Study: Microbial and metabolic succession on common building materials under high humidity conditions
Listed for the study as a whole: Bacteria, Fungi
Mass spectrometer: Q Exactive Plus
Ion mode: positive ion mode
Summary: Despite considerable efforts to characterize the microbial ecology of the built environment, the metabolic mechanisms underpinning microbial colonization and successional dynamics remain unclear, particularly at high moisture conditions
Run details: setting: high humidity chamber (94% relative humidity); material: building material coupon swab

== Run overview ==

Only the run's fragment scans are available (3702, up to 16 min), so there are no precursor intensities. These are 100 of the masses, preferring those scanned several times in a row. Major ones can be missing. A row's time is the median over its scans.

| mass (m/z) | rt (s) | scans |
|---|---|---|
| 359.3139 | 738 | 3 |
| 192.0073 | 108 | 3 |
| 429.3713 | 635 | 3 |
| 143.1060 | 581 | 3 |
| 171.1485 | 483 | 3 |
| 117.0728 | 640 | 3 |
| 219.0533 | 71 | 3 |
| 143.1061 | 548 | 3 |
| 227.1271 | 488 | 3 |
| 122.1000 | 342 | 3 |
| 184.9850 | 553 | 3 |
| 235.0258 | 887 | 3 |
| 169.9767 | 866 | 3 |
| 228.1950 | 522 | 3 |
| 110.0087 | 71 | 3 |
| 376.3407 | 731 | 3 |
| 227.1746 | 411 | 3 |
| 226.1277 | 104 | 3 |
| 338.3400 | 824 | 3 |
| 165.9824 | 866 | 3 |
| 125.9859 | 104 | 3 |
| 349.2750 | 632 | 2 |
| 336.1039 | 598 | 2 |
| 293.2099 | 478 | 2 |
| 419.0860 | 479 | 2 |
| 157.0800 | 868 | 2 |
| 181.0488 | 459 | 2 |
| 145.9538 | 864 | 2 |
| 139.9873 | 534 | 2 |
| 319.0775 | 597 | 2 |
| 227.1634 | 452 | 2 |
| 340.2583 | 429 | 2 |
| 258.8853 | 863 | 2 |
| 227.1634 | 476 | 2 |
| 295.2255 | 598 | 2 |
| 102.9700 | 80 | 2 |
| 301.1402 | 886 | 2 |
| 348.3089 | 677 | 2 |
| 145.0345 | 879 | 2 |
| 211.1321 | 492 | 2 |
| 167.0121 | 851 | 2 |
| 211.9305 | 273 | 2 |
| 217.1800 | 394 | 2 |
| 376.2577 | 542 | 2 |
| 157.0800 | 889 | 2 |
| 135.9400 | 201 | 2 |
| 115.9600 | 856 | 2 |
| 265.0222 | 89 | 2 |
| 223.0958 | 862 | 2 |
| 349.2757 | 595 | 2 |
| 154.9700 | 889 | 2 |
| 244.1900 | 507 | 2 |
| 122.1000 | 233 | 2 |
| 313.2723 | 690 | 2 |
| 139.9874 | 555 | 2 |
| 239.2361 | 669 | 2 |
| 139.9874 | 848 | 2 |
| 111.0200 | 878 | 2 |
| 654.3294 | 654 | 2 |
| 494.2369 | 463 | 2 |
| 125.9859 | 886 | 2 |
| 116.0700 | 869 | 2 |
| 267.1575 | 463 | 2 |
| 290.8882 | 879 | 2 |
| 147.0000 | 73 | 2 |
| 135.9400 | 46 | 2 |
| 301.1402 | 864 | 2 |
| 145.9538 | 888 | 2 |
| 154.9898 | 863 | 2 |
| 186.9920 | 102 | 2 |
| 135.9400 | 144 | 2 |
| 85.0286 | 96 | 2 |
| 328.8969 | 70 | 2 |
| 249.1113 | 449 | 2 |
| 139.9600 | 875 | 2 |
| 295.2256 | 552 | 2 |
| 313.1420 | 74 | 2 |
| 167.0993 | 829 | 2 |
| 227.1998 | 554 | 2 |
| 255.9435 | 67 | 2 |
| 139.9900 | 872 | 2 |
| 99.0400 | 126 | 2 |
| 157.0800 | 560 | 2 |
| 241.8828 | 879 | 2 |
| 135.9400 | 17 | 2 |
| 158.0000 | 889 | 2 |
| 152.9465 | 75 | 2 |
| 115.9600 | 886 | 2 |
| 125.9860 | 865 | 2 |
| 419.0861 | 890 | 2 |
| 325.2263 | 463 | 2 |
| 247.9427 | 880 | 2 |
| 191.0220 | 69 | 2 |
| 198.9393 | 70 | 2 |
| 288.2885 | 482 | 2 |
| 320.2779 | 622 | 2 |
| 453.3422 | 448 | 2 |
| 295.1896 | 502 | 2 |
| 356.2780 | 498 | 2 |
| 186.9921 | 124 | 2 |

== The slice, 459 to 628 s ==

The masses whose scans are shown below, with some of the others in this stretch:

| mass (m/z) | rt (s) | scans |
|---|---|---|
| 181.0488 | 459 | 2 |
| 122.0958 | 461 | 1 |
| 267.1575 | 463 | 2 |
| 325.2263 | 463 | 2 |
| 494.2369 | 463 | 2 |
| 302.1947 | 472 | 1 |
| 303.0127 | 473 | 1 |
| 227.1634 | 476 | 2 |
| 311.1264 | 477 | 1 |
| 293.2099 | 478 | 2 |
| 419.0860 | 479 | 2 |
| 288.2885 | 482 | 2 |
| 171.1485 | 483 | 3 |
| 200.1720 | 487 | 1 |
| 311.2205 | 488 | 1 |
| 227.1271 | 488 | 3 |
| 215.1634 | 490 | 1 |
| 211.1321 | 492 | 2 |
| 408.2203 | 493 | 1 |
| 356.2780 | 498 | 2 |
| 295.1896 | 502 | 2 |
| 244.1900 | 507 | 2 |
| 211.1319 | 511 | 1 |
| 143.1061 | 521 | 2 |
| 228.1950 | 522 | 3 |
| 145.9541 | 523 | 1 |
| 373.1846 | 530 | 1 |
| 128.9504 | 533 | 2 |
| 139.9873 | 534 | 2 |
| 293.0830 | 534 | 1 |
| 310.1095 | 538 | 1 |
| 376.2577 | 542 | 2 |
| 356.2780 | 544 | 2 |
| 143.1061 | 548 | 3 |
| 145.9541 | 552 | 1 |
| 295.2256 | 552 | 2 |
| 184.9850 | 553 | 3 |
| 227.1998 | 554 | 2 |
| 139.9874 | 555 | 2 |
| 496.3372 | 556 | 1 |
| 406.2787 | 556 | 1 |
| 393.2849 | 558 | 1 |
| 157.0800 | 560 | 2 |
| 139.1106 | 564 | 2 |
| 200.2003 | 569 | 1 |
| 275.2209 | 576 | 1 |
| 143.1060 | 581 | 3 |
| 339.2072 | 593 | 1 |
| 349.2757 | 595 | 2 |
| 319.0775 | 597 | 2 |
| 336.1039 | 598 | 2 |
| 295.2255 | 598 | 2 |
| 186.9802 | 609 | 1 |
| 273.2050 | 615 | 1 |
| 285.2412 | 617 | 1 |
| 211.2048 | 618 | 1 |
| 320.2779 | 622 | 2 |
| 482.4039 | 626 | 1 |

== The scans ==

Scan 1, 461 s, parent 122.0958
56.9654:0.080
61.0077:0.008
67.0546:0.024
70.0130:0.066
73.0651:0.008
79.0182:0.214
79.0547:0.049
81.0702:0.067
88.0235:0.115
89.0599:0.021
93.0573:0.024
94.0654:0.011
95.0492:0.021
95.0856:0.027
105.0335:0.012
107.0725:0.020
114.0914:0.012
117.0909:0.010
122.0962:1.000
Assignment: The ion is C8H12N+.

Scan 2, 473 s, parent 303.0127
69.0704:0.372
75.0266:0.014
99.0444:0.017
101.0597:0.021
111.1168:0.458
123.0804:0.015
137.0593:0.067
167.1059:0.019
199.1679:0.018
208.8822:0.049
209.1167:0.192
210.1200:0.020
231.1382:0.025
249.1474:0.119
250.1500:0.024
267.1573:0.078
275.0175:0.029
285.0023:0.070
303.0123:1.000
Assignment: Mass differences fit H2O to 285.0023. Small ions: 69.0704 C5H9+.

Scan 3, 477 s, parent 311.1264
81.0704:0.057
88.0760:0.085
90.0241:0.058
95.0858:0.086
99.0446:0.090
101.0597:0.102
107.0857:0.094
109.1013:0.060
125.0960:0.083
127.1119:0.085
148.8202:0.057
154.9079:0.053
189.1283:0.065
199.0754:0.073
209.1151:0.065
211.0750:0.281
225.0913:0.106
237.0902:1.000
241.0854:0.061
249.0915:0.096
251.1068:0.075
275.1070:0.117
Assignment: Likely formula C19H18O4 ([M+H]+, ion C19H19O4+).
Peak formulas, by exact mass: 81.0704 C6H9+; 95.0858 C7H11+; 99.0446 C5H7O2+; 101.0597 C5H9O2+; 107.0857 C8H11+; 109.1013 C8H13+; 125.0960 C8H13O+; 199.0754 C13H11O2+; 211.0750 C14H11O2+; 225.0913 C15H13O2+ loss of C4H6O2; 237.0902 C16H13O2+ loss of C3H6O2; 241.0854 C15H13O3+ loss of C4H6O; 249.0915 C17H13O2+ loss of C2H6O2; 251.1068 C17H15O2+ loss of C2H4O2; 275.1070 C19H15O2+ loss of 2 H2O
Chance of each structure for C19H18O4 [M+H]+: O=C1CCc2ccc(O)c(c2)-c2cc(ccc2O)CCC2OC12: 9%; O=C1C=CC(O)Cc2ccc(O)c(c2)-c2cc(ccc2O)CC1: 7%; O=C1C=CCCc2ccc(O)c(c2)-c2cc(ccc2O)CC1O: 5%; O=C1Cc2ccc(O)c(c2)-c2cc(ccc2O)CCCC2OC12: 5%; none of these: 74%

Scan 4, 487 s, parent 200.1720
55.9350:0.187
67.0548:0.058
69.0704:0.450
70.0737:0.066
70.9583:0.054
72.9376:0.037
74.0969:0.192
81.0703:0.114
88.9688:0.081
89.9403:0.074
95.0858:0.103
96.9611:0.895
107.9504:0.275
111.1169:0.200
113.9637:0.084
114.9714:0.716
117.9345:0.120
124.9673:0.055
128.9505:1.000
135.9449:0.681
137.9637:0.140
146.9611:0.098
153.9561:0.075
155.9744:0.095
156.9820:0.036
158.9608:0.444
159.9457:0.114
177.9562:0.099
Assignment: The ion is C12H23O2+. What was isolated is the M+1 isotope of that ion.

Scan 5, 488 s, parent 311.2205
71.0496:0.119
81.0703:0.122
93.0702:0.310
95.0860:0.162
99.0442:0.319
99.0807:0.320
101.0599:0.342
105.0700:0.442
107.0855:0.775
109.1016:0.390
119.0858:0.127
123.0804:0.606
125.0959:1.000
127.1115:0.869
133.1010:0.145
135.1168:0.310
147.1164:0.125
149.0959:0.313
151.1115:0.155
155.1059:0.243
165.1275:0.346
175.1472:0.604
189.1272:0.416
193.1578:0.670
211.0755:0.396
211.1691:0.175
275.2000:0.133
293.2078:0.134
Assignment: The ion is C18H31O4+.
Peak formulas, by exact mass: 71.0496 C4H7O+; 81.0703 C6H9+; 93.0702 C7H9+; 95.0860 C7H11+; 99.0442 C5H7O2+; 99.0807 C6H11O+; 101.0599 C5H9O2+; 105.0700 C8H9+; 107.0855 C8H11+; 109.1016 C8H13+; 119.0858 C9H11+; 123.0804 C8H11O+; 125.0959 C8H13O+; 127.1115 C8H15O+; 133.1010 C10H13+; 135.1168 C10H15+; 147.1164 C11H15+; 149.0959 C10H13O+; 151.1115 C10H15O+; 155.1059 C9H15O2+; 165.1275 C11H17O+; 175.1472 C13H19+; 193.1578 C13H21O+; 211.1691 C13H23O2+; 275.2000 C18H27O2+ loss of 2 H2O

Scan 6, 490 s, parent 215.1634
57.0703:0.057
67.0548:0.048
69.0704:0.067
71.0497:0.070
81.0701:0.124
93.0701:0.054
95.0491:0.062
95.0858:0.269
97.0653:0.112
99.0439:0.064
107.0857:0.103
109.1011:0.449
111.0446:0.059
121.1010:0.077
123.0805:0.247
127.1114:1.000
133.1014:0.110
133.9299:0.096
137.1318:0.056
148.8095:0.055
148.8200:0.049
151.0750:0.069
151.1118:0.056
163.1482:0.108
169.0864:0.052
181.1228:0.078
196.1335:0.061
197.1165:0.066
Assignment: Likely formula C12H22O3 ([M+H]+, ion C12H23O3+).
Peak formulas, by exact mass: 57.0703 C4H9+; 67.0548 C5H7+; 69.0704 C5H9+; 71.0497 C4H7O+; 81.0701 C6H9+; 93.0701 C7H9+; 95.0491 C6H7O+; 95.0858 C7H11+; 97.0653 C6H9O+; 99.0439 C5H7O2+; 107.0857 C8H11+; 109.1011 C8H13+; 111.0446 C6H7O2+; 121.1010 C9H13+; 127.1114 C8H15O+ loss of C4H8O2; 133.1014 C10H13+; 137.1318 C10H17+ loss of C2H6O3; 151.1118 C10H15O+; 181.1228 C11H17O2+

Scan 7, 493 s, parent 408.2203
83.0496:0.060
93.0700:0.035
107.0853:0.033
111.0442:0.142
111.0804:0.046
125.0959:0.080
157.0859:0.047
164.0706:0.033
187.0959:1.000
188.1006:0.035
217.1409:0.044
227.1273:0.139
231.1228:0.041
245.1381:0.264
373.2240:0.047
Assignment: Likely formula C18H30O9 ([M+NH4]+, ion C18H34NO9+).
Peak formulas, by exact mass: 83.0496 C5H7O+; 111.0442 C6H7O2+; 111.0804 C7H11O+; 125.0959 C8H13O+; 157.0859 C8H13O3+; 187.0959 C9H15O4+; 227.1273 C12H19O4+; 231.1228 C11H19O5+; 245.1381 C12H21O5+

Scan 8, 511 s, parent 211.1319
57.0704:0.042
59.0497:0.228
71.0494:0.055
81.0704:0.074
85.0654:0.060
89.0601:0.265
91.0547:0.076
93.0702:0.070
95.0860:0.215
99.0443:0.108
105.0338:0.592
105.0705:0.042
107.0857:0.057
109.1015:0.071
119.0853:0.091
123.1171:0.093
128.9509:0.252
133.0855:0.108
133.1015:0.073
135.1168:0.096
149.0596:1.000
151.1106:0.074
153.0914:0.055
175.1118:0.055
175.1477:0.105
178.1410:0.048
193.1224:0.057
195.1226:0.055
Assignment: Likely formula C12H18O3 ([M+H]+, ion C12H19O3+).
Peak formulas, by exact mass: 57.0704 C4H9+; 59.0497 C3H7O+; 71.0494 C4H7O+; 81.0704 C6H9+; 85.0654 C5H9O+; 91.0547 C7H7+; 93.0702 C7H9+; 95.0860 C7H11+; 99.0443 C5H7O2+; 105.0338 C7H5O+; 105.0705 C8H9+; 107.0857 C8H11+; 109.1015 C8H13+; 119.0853 C9H11+ loss of C3H8O3; 123.1171 C9H15+ loss of C3H4O3; 133.1015 C10H13+ loss of C2H6O3; 135.1168 C10H15+ loss of C2H4O3; 149.0596 C9H9O2+; 151.1106 C10H15O+ loss of C2H4O2; 153.0914 C9H13O2+ loss of C3H6O; 175.1118 C12H15O+ loss of 2 H2O; 193.1224 C12H17O2+ loss of H2O

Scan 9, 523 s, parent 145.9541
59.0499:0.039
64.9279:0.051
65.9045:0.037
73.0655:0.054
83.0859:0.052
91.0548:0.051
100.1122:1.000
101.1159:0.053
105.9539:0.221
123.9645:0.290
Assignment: Not annotated.

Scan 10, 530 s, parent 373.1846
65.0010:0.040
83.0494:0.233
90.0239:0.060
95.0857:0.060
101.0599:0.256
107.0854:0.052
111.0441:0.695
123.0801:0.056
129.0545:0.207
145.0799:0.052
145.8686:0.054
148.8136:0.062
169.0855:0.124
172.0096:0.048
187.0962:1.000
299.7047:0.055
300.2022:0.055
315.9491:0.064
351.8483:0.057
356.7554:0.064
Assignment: The ion is C18H29O8+.
Peak formulas, by exact mass: 83.0494 C5H7O+; 95.0857 C7H11+; 101.0599 C5H9O2+; 107.0854 C8H11+; 111.0441 C6H7O2+; 123.0801 C8H11O+; 129.0545 C6H9O3+; 169.0855 C9H13O3+; 187.0962 C9H15O4+

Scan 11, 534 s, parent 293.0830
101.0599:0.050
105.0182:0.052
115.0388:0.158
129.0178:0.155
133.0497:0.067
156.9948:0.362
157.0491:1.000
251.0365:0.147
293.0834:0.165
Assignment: Likely 4-((4-Isopropoxyphenyl)sulfonyl)phenol, CC(C)Oc1ccc(S(=O)(=O)c2ccc(O)cc2)cc1 (C15H16O4S, [M+H]+).
Peak formulas, by exact mass: 101.0599 C5H9O2+; 105.0182 C3H5O4+; 115.0388 C5H7O3+; 129.0178 C5H5O4+; 133.0497 C5H9O4+; 156.9948 C6H5O3S+ (*S(=O)(=O)c1ccc(O)cc1); 157.0491 C7H9O4+; 251.0365 C12H11O4S+ loss of C3H6; 293.0834 C15H17O4S+ precursor
Chance of each structure for C15H16O4S [M+H]+: 4-((4-Isopropoxyphenyl)sulfonyl)phenol, CC(C)Oc1ccc(S(=O)(=O)c2ccc(O)cc2)cc1: 87%; none of these: 13%

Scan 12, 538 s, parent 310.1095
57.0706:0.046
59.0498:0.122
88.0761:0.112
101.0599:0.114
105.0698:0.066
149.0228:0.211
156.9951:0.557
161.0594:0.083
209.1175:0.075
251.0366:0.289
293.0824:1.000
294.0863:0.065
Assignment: Appears at about the same time as scan 11, and the two masses fit one molecule, C15H16O4S, as [M+H]+ there and [M+NH4]+ here. So this ion is probably C15H20NO4S+.
Peak formulas, by exact mass: 57.0706 C4H9+; 59.0498 C3H7O+; 101.0599 C5H9O2+; 105.0698 C8H9+; 149.0228 C8H5O3+; 156.9951 C6H5O3S+; 161.0594 C10H9O2+; 209.1175 C12H17O3+; 251.0366 C12H11O4S+ loss of C3H9N; 293.0824 C15H17O4S+ loss of NH3

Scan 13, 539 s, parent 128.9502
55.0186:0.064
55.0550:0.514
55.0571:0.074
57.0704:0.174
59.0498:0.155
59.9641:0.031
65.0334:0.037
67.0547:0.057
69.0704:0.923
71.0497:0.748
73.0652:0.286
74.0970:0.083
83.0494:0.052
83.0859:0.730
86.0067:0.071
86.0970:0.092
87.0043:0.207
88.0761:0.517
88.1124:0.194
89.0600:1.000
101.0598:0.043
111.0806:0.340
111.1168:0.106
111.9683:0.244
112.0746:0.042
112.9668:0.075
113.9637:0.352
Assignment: No annotation.

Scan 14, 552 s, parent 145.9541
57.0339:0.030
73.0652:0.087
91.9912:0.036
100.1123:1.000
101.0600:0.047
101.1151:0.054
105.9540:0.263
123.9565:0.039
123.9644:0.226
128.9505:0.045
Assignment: Unknown.

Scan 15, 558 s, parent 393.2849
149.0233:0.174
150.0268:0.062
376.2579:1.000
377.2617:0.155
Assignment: Best ion formula, uncertain: C21H37N4O3+.
Peak formulas, by exact mass: 149.0233 C8H5O3+; 376.2579 C21H34N3O3+ loss of NH3
Chance of each structure for C21H33N3O3 [M+NH4]+: CC(C)(C)C(=O)Nc1cc(NC(=O)C(C)(C)C)cc(NC(=O)C(C)(C)C)c1: 25%; none of these: 75%

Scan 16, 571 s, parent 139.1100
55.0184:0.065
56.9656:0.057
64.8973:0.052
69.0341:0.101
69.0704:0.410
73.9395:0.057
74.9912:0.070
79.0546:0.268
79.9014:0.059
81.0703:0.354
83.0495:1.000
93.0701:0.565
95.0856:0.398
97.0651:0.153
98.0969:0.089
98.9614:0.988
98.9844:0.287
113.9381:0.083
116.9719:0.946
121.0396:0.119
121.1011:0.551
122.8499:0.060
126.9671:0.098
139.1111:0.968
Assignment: Small ions: 121.1011 C9H13+, 98.0969 C6H12N+, 95.0856 C7H11+, 93.0701 C7H9+, 81.0703 C6H9+, 79.0546 C6H7+, 69.0704 C5H9+.

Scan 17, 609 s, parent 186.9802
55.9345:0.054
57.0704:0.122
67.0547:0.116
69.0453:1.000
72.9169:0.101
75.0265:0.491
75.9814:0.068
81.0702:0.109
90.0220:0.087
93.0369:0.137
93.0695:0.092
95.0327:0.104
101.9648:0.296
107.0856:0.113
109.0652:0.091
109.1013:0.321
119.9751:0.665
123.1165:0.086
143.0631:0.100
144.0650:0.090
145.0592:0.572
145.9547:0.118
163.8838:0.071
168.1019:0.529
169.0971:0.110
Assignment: No confident match or formula.

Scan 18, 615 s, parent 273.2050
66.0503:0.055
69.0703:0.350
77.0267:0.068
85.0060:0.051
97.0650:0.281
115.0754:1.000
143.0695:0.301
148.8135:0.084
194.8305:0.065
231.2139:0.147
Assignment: Likely formula C15H28O4 ([M+H]+, ion C15H29O4+). Likely class: Fatty Acyls.
Peak formulas, by exact mass: 69.0703 C5H9+; 97.0650 C6H9O+; 115.0754 C6H11O2+; 143.0695 C7H11O3+

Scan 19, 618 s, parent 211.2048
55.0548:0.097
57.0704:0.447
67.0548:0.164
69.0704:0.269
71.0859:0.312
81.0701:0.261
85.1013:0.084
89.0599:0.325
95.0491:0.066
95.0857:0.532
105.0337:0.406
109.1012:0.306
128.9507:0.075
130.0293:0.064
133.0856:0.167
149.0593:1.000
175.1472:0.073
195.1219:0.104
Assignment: The ion is C14H27O+. Likely class: Fatty Acyls.
Peak formulas, by exact mass: 55.0548 C4H7+; 57.0704 C4H9+; 67.0548 C5H7+; 69.0704 C5H9+; 71.0859 C5H11+; 81.0701 C6H9+; 85.1013 C6H13+; 95.0857 C7H11+; 109.1012 C8H13+
Chance of each structure for C14H28O2 [M+H-H2O]+: Myristic acid, CCCCCCCCCCCCCC(=O)O: 23%; 1-hydroxytetradecan-4-one, CCCCCCCCCCC(=O)CCCO: 10%; Ethyl dodecanoate, CCCCCCCCCCCC(=O)OCC: 9%; 2-hydroxytetradecan-5-one, CCCCCCCCCC(=O)CCC(C)O: 7%; none of these: 51%

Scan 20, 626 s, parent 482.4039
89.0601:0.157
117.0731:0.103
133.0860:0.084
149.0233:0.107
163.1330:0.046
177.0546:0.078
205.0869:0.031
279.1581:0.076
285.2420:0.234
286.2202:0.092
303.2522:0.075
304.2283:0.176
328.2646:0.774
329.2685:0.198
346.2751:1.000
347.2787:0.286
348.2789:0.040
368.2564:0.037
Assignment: Best ion formula, uncertain: C25H56NO7+. Some main peaks are unassigned, so the spectrum may be mixed.

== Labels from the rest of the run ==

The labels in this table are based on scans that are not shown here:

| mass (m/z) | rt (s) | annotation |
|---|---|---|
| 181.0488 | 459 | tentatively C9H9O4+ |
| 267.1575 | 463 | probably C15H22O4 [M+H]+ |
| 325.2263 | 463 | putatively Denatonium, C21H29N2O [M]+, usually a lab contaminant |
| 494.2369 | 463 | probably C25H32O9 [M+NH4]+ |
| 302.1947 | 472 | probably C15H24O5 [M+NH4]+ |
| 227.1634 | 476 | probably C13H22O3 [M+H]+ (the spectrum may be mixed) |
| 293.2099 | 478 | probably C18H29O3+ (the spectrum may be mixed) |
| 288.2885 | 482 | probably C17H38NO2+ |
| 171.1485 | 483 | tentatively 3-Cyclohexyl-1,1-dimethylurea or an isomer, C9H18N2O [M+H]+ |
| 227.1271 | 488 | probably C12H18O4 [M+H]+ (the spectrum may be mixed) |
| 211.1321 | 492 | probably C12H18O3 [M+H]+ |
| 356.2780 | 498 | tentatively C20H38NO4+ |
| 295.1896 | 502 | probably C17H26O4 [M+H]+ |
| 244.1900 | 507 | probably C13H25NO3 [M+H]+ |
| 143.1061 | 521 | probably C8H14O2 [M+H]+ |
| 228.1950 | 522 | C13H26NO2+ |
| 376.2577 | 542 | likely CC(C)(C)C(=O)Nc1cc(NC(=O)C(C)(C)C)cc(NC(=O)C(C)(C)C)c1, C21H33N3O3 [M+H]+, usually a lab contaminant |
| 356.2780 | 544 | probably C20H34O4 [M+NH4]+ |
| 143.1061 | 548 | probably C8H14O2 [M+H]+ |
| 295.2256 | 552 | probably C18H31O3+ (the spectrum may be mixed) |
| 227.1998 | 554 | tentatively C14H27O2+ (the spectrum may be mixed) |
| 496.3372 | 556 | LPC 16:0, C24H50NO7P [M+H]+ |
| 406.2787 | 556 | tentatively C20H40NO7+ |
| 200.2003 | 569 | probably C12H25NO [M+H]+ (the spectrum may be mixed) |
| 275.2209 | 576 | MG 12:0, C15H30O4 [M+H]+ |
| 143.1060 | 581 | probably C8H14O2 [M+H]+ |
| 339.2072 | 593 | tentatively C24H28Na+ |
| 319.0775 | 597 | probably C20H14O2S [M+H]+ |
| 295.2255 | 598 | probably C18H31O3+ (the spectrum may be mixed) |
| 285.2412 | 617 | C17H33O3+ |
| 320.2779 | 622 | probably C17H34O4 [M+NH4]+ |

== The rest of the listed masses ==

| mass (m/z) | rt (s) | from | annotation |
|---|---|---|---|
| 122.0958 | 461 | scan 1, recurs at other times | probably C8H12N+ (perhaps background, or a peak's tail) |
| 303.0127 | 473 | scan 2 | unknown |
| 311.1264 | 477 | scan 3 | probably C19H18O4 [M+H]+ |
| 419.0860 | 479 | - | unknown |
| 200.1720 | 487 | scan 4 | perhaps an isotope peak of C12H23O2+ |
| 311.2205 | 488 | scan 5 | C18H31O4+ |
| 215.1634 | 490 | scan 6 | probably C12H22O3 [M+H]+ |
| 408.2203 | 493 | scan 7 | probably C18H30O9 [M+NH4]+ |
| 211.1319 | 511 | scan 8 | probably C12H18O3 [M+H]+ |
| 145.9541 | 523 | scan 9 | unknown |
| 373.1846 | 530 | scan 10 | C18H29O8+ |
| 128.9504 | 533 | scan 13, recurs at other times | unknown (perhaps background, or a peak's tail) |
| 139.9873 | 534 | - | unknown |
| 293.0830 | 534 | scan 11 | likely 4-((4-Isopropoxyphenyl)sulfonyl)phenol, C15H16O4S [M+H]+, usually a lab contaminant |
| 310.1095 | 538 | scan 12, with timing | probably [M+NH4]+ of the molecule that gives 293.0830 (likely 4-((4-Isopropoxyphenyl)sulfonyl)phenol), usually a lab contaminant |
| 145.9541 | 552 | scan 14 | unknown |
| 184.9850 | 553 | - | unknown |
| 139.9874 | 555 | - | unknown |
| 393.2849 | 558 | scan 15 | tentatively C21H37N4O3+ |
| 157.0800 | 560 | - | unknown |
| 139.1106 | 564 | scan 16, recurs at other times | unknown (perhaps background, or a peak's tail) |
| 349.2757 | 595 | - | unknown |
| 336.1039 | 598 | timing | probably [M+NH4]+ of the molecule that gives 319.0775 (C20H14O2S) |
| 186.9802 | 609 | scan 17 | unknown |
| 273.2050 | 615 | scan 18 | probably C15H28O4 [M+H]+ |
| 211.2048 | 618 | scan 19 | C14H27O+ |
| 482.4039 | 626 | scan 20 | tentatively C25H56NO7+ (the spectrum may be mixed) |

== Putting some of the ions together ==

- At 534 s, 2 masses probably come from one molecule, likely 4-((4-Isopropoxyphenyl)sulfonyl)phenol (C15H16O4S), usually a lab contaminant: 293.0830 [M+H]+ and 310.1095 [M+NH4]+.
- At 597 s, 2 masses probably come from one molecule, C20H14O2S: 319.0775 [M+H]+ and 336.1039 [M+NH4]+.